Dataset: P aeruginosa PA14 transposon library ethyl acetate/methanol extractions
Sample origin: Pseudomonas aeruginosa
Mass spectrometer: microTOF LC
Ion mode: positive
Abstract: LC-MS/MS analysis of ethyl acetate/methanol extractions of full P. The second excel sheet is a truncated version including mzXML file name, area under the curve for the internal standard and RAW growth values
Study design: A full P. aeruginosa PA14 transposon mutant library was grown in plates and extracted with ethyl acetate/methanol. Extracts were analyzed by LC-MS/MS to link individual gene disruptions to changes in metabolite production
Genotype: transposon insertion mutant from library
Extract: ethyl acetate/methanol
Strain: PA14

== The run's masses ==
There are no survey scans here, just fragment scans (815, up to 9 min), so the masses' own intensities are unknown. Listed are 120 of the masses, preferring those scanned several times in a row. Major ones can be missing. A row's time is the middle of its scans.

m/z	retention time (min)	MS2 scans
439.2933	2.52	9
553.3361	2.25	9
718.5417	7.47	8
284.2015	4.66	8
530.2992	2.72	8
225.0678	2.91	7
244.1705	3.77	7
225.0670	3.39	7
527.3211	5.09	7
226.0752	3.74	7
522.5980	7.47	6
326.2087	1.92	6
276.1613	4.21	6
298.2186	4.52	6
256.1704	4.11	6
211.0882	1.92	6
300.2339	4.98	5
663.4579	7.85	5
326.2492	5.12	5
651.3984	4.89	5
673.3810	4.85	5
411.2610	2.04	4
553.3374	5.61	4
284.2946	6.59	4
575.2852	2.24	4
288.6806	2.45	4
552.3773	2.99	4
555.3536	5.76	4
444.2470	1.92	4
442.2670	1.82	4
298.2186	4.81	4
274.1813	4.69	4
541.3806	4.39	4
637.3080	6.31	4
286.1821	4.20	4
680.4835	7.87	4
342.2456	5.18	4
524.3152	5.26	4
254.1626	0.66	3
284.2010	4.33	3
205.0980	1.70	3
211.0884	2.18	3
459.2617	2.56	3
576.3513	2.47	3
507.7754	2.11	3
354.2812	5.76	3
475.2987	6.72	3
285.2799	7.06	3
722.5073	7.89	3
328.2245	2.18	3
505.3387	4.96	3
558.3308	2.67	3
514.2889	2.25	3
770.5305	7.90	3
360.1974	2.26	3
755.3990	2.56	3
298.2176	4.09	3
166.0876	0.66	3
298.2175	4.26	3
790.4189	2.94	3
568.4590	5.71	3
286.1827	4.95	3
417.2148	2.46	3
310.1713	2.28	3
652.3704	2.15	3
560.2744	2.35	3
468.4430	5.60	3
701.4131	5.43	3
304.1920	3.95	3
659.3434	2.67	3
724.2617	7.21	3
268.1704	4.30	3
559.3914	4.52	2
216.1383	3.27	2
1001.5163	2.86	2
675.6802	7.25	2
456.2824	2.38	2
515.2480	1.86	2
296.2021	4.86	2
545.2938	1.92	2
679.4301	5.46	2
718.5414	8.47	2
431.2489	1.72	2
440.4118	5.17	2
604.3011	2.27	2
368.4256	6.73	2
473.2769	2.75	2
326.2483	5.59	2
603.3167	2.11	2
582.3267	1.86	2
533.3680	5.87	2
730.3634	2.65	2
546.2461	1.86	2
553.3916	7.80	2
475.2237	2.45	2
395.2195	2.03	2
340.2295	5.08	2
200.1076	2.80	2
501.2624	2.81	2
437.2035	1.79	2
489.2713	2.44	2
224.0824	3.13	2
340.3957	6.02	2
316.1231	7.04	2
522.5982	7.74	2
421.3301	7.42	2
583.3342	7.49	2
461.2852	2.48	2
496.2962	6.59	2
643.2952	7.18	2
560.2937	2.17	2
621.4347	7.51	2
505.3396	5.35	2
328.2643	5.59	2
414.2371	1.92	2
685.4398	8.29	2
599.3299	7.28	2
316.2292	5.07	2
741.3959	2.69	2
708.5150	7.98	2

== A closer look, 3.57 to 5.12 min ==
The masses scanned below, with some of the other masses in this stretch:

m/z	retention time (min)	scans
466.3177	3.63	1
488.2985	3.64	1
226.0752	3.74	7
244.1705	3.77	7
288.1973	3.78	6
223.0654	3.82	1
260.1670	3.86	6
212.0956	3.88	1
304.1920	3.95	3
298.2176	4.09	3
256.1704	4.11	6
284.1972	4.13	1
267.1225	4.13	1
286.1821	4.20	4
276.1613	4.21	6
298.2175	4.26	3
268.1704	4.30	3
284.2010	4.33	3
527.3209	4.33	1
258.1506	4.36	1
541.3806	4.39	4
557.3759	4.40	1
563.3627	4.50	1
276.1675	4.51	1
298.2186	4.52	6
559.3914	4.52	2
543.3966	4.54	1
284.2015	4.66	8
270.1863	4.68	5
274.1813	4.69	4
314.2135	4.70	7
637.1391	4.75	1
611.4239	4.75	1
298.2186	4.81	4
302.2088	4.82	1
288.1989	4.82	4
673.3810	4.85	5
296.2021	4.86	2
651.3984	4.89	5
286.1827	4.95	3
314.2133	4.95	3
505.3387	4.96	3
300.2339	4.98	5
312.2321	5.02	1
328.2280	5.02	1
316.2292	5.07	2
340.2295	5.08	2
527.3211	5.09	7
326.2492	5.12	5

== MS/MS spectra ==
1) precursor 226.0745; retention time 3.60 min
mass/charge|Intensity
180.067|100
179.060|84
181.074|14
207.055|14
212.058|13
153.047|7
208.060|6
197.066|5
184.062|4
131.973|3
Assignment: Reads as calcium adduct ion (CaC6H18O6+). A better scan would help confirm this. (p = 0.75)

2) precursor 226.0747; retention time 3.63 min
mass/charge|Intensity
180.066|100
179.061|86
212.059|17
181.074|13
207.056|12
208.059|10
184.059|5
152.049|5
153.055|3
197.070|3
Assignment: Reads as calcium adduct ion (CaC6H18O6+). A better scan would help confirm this. (p = 0.72)

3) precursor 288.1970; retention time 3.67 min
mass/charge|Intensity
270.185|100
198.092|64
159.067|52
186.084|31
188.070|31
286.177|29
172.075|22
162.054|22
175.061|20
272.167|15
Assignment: Best ion formula, uncertain: C18H26NO2+. (p = 0.89). Likely class: Quinolines and derivatives.
Peak formulas, by exact mass:
  162.054 C9H8NO2+
  172.075 C11H10NO+
  188.070 C11H10NO2+
  270.185 C18H24NO+ loss of H2O
  272.167 C17H22NO2+ loss of CH4

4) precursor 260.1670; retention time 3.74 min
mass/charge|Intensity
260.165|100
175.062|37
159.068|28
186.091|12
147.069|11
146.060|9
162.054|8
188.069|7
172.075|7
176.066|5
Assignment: Reads as calcium adduct ion (CaC15H26N+). (p = 0.70)

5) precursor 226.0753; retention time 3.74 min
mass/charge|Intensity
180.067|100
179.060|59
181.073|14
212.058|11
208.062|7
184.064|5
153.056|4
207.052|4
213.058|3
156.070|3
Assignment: Reads as calcium adduct ion (CaC6H18O6+). A better scan would help confirm this. (p = 0.71)

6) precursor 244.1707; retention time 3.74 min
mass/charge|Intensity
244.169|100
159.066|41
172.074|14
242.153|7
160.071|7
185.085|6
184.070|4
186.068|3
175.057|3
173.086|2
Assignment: The ion is C16H22NO+. A better scan would help confirm this.

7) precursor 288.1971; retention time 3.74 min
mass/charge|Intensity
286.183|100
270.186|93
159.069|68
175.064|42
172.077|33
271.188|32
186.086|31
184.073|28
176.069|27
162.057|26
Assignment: Best ion formula, uncertain: C18H26NO2+.

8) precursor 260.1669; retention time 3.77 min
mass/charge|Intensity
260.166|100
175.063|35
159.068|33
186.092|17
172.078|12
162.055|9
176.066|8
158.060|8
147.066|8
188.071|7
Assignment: Reads as calcium adduct ion (CaC15H26N+). (p = 0.70)

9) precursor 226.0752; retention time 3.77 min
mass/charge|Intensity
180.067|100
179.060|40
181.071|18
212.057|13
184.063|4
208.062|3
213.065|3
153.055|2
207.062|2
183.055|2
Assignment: Reads as calcium adduct ion (CaC6H18O6+). A better scan would help confirm this. (p = 0.70)

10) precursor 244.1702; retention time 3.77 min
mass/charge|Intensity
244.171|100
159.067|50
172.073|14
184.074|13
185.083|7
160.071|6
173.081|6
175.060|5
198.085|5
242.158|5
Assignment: Likely HHQ, CCCCCCCc1cc(=O)c2ccccc2[nH]1 (C16H21NO, [M+H]+).

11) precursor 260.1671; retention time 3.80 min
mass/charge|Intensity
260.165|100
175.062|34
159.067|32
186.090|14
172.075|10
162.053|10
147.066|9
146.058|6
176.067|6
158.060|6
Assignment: Reads as calcium adduct ion (CaC15H26N+). (p = 0.70)

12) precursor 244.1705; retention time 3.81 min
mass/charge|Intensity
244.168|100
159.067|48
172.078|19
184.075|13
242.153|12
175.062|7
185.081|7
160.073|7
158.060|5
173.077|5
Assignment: Best structure, with high confidence: HHQ, CCCCCCCc1cc(=O)c2ccccc2[nH]1 (C16H21NO, [M+H]+).

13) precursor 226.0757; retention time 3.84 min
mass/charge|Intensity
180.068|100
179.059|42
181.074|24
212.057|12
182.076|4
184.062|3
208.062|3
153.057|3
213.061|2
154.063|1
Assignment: Reads as calcium adduct ion (CaC6H18O6+). A better scan would help confirm this. (p = 0.66)

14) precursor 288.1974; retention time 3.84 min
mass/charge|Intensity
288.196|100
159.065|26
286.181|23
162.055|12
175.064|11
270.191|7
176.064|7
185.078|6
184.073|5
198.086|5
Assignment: The ion is C18H26NO2+.

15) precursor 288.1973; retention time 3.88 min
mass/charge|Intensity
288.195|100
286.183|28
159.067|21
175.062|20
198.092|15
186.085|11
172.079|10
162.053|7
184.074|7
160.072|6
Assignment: The ion is C18H26NO2+.

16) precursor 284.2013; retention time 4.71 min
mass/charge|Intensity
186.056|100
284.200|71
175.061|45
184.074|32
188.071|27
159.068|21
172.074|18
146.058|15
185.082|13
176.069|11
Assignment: Reads as calcium adduct ion (CaC13H30N3O+). (p = 0.91)

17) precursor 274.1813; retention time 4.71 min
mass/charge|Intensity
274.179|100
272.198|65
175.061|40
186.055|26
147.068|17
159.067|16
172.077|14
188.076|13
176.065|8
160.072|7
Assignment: Likely formula C17H23NO2 ([M+H]+, ion C17H24NO2+).

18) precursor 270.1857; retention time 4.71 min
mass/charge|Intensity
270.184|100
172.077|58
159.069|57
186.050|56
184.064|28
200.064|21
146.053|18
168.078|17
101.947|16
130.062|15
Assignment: Best ion formula, uncertain: C18H24NO+. Some main peaks are unassigned, so the spectrum may be mixed.

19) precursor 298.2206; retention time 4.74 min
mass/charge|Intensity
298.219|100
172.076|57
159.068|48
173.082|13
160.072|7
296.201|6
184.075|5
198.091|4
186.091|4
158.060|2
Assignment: [M+H]+ of C20H27NO; a weak lead is CCCCCCCCC=CCc1cc(=O)c2ccccc2[nH]1 or something close to it. (p = 0.53). Likely class: Quinolines and derivatives.
Peak formulas, by exact mass:
  172.076 C11H10NO+
  184.075 C12H10NO+
  186.091 C12H12NO+
  198.091 C13H12NO+
  298.219 precursor

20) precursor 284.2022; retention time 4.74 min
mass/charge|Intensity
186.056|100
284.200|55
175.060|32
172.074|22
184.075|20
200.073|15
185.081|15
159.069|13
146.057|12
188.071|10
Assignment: Reads as calcium adduct ion (CaC13H30N3O+). (p = 0.91)

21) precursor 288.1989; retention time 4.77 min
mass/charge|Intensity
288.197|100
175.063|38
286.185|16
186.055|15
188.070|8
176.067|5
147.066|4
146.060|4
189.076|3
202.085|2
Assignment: Reads as calcium adduct ion (CaC17H30N+). (p = 0.56)

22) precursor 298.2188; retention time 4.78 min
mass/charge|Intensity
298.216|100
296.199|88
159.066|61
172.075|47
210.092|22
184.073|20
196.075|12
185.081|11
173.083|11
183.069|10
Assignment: Best ion formula, uncertain: C20H28NO+. A better scan would help confirm this.

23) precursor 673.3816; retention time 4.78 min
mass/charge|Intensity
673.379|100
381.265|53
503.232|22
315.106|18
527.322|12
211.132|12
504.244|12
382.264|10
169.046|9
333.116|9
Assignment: Best ion formula, uncertain: C32H58NaO13+. A better scan would help confirm this. (p = 0.75).
Peak formulas, by exact mass:
  169.046 C6H10NaO4+
  673.379 precursor
Chance of each structure for C32H58O13 [M+Na]+:
  Rha-Rha-C10-C10, CCCCCCCC(CC(=O)O)OC(=O)CC(CCCCCCC)OC1OC(C)C(O)C(O)C1OC1OC(C)C(O)C(O)C1O, p=28%
  CCCCCC(C)C(CC(=O)O)OC(=O)CC(OC1OC(C)C(O)C(O)C1OC1OC(C)C(O)C(O)C1O)C(C)CCCCC, p=7%
  CCCCCCCC(CC(=O)O)OC(=O)CC(CCCCCCC)OC1OC(C)C(O)C(OC2OC(C)C(O)C(O)C2O)C1O, p=6%
  something else, p=59%

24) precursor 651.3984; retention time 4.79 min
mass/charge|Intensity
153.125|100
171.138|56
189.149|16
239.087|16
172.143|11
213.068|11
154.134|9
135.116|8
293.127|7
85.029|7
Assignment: Likely formula C32H58O13 ([M+H]+, ion C32H59O13+). Some main peaks are unassigned, so the spectrum may be mixed.

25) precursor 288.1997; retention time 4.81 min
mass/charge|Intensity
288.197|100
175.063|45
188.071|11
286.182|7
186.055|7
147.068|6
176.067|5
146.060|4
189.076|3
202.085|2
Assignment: Reads as magnesium adduct ion (MgC14H29N2ONa+). (p = 0.58)

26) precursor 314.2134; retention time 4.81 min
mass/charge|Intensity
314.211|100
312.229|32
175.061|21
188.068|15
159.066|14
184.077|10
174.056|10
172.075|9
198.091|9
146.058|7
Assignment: Best ion formula, uncertain: C20H28NO2+. (p = 0.74).
Peak formulas, by exact mass:
  146.058 C9H8NO+
  172.075 C11H10NO+
  174.056 C10H8NO2+
  184.077 C12H10NO+
  198.091 C13H12NO+
  314.211 precursor
Chance of each structure for C20H27NO2 [M+H]+:
  1-hydroxy-2-[(Z)-undec-4-enyl]quinolin-4-one, CCCCCCC=CCCCc1cc(=O)c2ccccc2n1O, p=7%
  1-methoxy-3-methyl-2-[(E)-non-2-enyl]quinolin-4-one, CCCCCCC=CCc1c(C)c(=O)c2ccccc2n1OC, p=5%
  something else, p=88%

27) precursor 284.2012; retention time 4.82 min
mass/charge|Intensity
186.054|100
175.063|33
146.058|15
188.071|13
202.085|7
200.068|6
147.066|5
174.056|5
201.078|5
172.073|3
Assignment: Reads as calcium adduct ion (CaC13H30N3O+). (p = 0.91)

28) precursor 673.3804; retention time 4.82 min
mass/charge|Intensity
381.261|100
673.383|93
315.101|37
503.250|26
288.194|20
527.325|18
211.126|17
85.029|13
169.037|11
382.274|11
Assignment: Elutes with scan 24, and together they fit one molecule, C32H58O13, as [M+H]+ there and [M+Na]+ here. That would make the ion C32H58NaO13+.
Peak formulas, by exact mass:
  85.029 C4H5O2+
  673.383 precursor
Chance of each structure for C32H58O13 [M+Na]+:
  Rha-Rha-C10-C10, CCCCCCCC(CC(=O)O)OC(=O)CC(CCCCCCC)OC1OC(C)C(O)C(O)C1OC1OC(C)C(O)C(O)C1O, p=38%
  something else, p=62%

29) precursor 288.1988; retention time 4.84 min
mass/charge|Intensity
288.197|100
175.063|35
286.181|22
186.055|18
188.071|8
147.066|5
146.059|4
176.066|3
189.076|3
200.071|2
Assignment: Reads as calcium adduct ion (CaC17H30N+). (p = 0.56)

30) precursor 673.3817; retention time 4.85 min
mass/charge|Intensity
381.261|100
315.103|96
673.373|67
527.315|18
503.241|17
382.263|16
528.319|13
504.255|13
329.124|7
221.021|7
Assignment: Appears at about the same time as scan 24, and together they fit one molecule, C32H58O13, as [M+H]+ there and [M+Na]+ here. [M+Na]+ of C32H58O13; a weak lead is Rha-Rha-C10-C10, CCCCCCCC(CC(=O)O)OC(=O)CC(CCCCCCC)OC1OC(C)C(O)C(O)C1OC1OC(C)C(O)C(O)C1O or something close to it. (p = 0.63). Likely class: Fatty Acyls.
Peak formulas, by exact mass:
  503.241 C22H40NaO11+
  527.315 C26H48NaO9+
  673.373 precursor

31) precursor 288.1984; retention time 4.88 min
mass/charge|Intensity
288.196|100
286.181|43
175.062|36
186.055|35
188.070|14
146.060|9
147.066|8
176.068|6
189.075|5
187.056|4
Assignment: The ion is C18H26NO2+.

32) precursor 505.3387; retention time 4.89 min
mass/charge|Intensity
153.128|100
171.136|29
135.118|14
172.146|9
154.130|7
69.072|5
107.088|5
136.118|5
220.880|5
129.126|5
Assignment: Likely Rha-C10-C10, CCCCCCCC(CC(=O)O)OC(=O)CC(CCCCCCC)OC1OC(C)C(O)C(O)C1O or a close isomer (C26H48O9, [M+H]+). (p = 0.76). Likely class: Fatty Acyls.
Peak formulas, by exact mass:
  129.126 C8H17O+
  135.118 C10H15+
  153.128 C10H17O+
  171.136 C10H19O2+

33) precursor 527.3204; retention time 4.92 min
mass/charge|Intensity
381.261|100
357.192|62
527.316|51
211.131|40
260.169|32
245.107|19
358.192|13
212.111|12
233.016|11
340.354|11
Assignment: [M+Na]+ of C26H48O9; a weak lead is Rha-C10-C10, CCCCCCCC(CC(=O)O)OC(=O)CC(CCCCCCC)OC1OC(C)C(O)C(O)C1O or something close to it. (p = 0.60).
Peak formulas, by exact mass:
  381.261 C20H38NaO5+
  527.316 precursor

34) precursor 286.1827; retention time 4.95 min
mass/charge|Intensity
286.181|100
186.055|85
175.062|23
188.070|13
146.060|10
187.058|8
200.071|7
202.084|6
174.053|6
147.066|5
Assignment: Reads as calcium adduct ion (CaC15H29NNa+). (p = 0.79)

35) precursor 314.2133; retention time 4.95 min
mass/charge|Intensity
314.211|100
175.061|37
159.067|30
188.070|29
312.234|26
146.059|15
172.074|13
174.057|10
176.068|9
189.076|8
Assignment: Likely formula C20H27NO2 ([M+H]+, ion C20H28NO2+). (p = 0.88). Likely class: Quinolines and derivatives.
Peak formulas, by exact mass:
  146.059 C9H8NO+
  172.074 C11H10NO+
  188.070 C11H10NO2+
  314.211 precursor
Chance of each structure for C20H27NO2 [M+H]+:
  1-hydroxy-2-[(Z)-undec-4-enyl]quinolin-4-one, CCCCCCC=CCCCc1cc(=O)c2ccccc2n1O, p=27%
  1-methoxy-3-methyl-2-[(E)-non-2-enyl]quinolin-4-one, CCCCCCC=CCc1c(C)c(=O)c2ccccc2n1OC, p=4%
  something else, p=69%

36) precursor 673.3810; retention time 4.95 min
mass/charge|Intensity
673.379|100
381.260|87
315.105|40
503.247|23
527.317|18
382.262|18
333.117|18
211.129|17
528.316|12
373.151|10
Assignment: Appears at about the same time as scan 24, and the two masses fit one molecule, C32H58O13, as [M+H]+ there and [M+Na]+ here. [M+Na]+ of C32H58O13; a weak lead is Rha-Rha-C10-C10, CCCCCCCC(CC(=O)O)OC(=O)CC(CCCCCCC)OC1OC(C)C(O)C(O)C1OC1OC(C)C(O)C(O)C1O or something close to it. (p = 0.63). Likely class: Fatty Acyls.
Peak formulas, by exact mass:
  211.129 C10H20NaO3+
  527.317 C26H48NaO9+
  673.379 precursor

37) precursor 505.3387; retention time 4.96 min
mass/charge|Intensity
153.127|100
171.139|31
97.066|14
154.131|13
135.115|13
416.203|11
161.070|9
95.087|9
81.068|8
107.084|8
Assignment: Likely Rha-C10-C10, CCCCCCCC(CC(=O)O)OC(=O)CC(CCCCCCC)OC1OC(C)C(O)C(O)C1O or a close isomer (C26H48O9, [M+H]+). (p = 0.76). Likely class: Fatty Acyls.
Peak formulas, by exact mass:
  95.087 C7H11+
  97.066 C6H9O+
  107.084 C8H11+
  135.115 C10H15+
  153.127 C10H17O+
  171.139 C10H19O2+

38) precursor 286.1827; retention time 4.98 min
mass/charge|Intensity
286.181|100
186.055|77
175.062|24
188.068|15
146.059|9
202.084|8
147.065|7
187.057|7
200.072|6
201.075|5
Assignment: Reads as calcium adduct ion (CaC17H28N+). (p = 0.81)

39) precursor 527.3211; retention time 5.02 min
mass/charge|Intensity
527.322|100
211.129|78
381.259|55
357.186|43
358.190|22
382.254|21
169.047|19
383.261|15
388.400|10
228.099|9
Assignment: Likely Rha-C10-C10, CCCCCCCC(CC(=O)O)OC(=O)CC(CCCCCCC)OC1OC(C)C(O)C(O)C1O or a close isomer (C26H48O9, [M+Na]+). (p = 0.78).
Peak formulas, by exact mass:
  169.047 C6H10NaO4+
  211.129 C10H20NaO3+
  357.186 C16H30NaO7+
  381.259 C20H38NaO5+
  527.322 precursor

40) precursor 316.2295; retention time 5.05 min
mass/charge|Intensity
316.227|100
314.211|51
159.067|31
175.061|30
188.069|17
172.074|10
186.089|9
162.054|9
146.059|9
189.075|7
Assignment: Likely formula C20H29NO2 ([M+H]+, ion C20H30NO2+). (p = 0.98). Likely class: Quinolines and derivatives.
Peak formulas, by exact mass:
  146.059 C9H8NO+
  162.054 C9H8NO2+
  172.074 C11H10NO+
  188.069 C11H10NO2+
  316.227 precursor
Chance of each structure for C20H29NO2 [M+H]+:
  1-hydroxy-2-undecylquinolin-4-one, CCCCCCCCCCCc1cc(=O)c2ccccc2n1O, p=46%
  3-hydroxy-2-undecyl-1H-quinolin-4-one, CCCCCCCCCCCc1[nH]c2ccccc2c(=O)c1O, p=6%
  2-decyl-1-hydroxy-3-methylquinolin-4-one, CCCCCCCCCCc1c(C)c(=O)c2ccccc2n1O, p=4%
  something else, p=44%

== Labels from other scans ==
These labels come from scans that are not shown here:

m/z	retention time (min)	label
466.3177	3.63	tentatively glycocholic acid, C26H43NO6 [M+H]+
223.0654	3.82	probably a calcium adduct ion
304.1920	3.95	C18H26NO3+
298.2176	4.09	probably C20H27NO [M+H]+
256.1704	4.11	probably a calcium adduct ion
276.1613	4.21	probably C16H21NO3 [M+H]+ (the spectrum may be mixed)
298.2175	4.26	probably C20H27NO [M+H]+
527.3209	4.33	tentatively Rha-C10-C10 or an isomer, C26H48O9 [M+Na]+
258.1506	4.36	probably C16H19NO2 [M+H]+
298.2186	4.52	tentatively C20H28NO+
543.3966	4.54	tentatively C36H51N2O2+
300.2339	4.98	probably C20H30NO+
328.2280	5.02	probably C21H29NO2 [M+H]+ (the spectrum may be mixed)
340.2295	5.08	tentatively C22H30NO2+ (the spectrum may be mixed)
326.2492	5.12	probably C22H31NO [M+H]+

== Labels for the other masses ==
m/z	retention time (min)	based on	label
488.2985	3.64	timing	probably [M+Na]+ of the molecule that gives 466.3177 (tentatively glycocholic acid)
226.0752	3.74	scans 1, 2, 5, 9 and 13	probably a calcium adduct ion
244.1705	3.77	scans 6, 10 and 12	likely HHQ, C16H21NO [M+H]+
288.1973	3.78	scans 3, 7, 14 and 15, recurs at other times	tentatively C18H26NO2+ (perhaps background, or a peak's tail)
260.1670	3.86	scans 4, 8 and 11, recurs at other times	probably a calcium adduct ion (perhaps background, or a peak's tail)
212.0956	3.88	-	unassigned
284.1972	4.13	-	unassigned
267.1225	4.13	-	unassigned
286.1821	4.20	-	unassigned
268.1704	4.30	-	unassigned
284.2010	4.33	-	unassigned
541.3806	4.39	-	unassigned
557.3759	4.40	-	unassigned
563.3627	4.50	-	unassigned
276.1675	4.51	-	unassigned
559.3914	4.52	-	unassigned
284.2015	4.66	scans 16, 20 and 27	probably a calcium adduct ion
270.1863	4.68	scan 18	tentatively C18H24NO+ (the spectrum may be mixed)
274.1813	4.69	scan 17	probably C17H23NO2 [M+H]+
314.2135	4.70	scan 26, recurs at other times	tentatively C20H28NO2+ (perhaps background, or a peak's tail)
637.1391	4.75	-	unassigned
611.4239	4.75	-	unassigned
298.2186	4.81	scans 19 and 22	tentatively CCCCCCCCC=CCc1cc(=O)c2ccccc2[nH]1 or an isomer, C20H27NO [M+H]+
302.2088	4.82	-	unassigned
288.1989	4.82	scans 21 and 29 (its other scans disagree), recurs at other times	probably a calcium adduct ion (perhaps background, or a peak's tail)
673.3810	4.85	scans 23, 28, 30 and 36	tentatively Rha-Rha-C10-C10 or an isomer, C32H58O13 [M+Na]+
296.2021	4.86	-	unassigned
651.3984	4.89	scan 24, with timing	probably [M+H]+ of the molecule that gives 673.3810 (tentatively Rha-Rha-C10-C10 or an isomer)
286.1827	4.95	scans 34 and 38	probably a calcium adduct ion
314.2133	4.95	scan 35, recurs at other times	probably C20H27NO2 [M+H]+ (perhaps background, or a peak's tail)
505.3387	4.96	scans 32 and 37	likely Rha-C10-C10 or an isomer, C26H48O9 [M+H]+
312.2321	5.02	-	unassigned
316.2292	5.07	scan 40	probably C20H29NO2 [M+H]+
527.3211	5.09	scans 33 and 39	likely Rha-C10-C10 or an isomer, C26H48O9 [M+Na]+

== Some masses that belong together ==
- At 3.63 min, 2 masses probably come from one molecule, tentatively glycocholic acid (C26H43NO6): 466.3177 [M+H]+ and 488.2985 [M+Na]+.
- At 4.85 min, 2 masses probably come from one molecule, tentatively Rha-Rha-C10-C10 or an isomer (C32H58O13): 673.3810 [M+Na]+ and 651.3984 [M+H]+.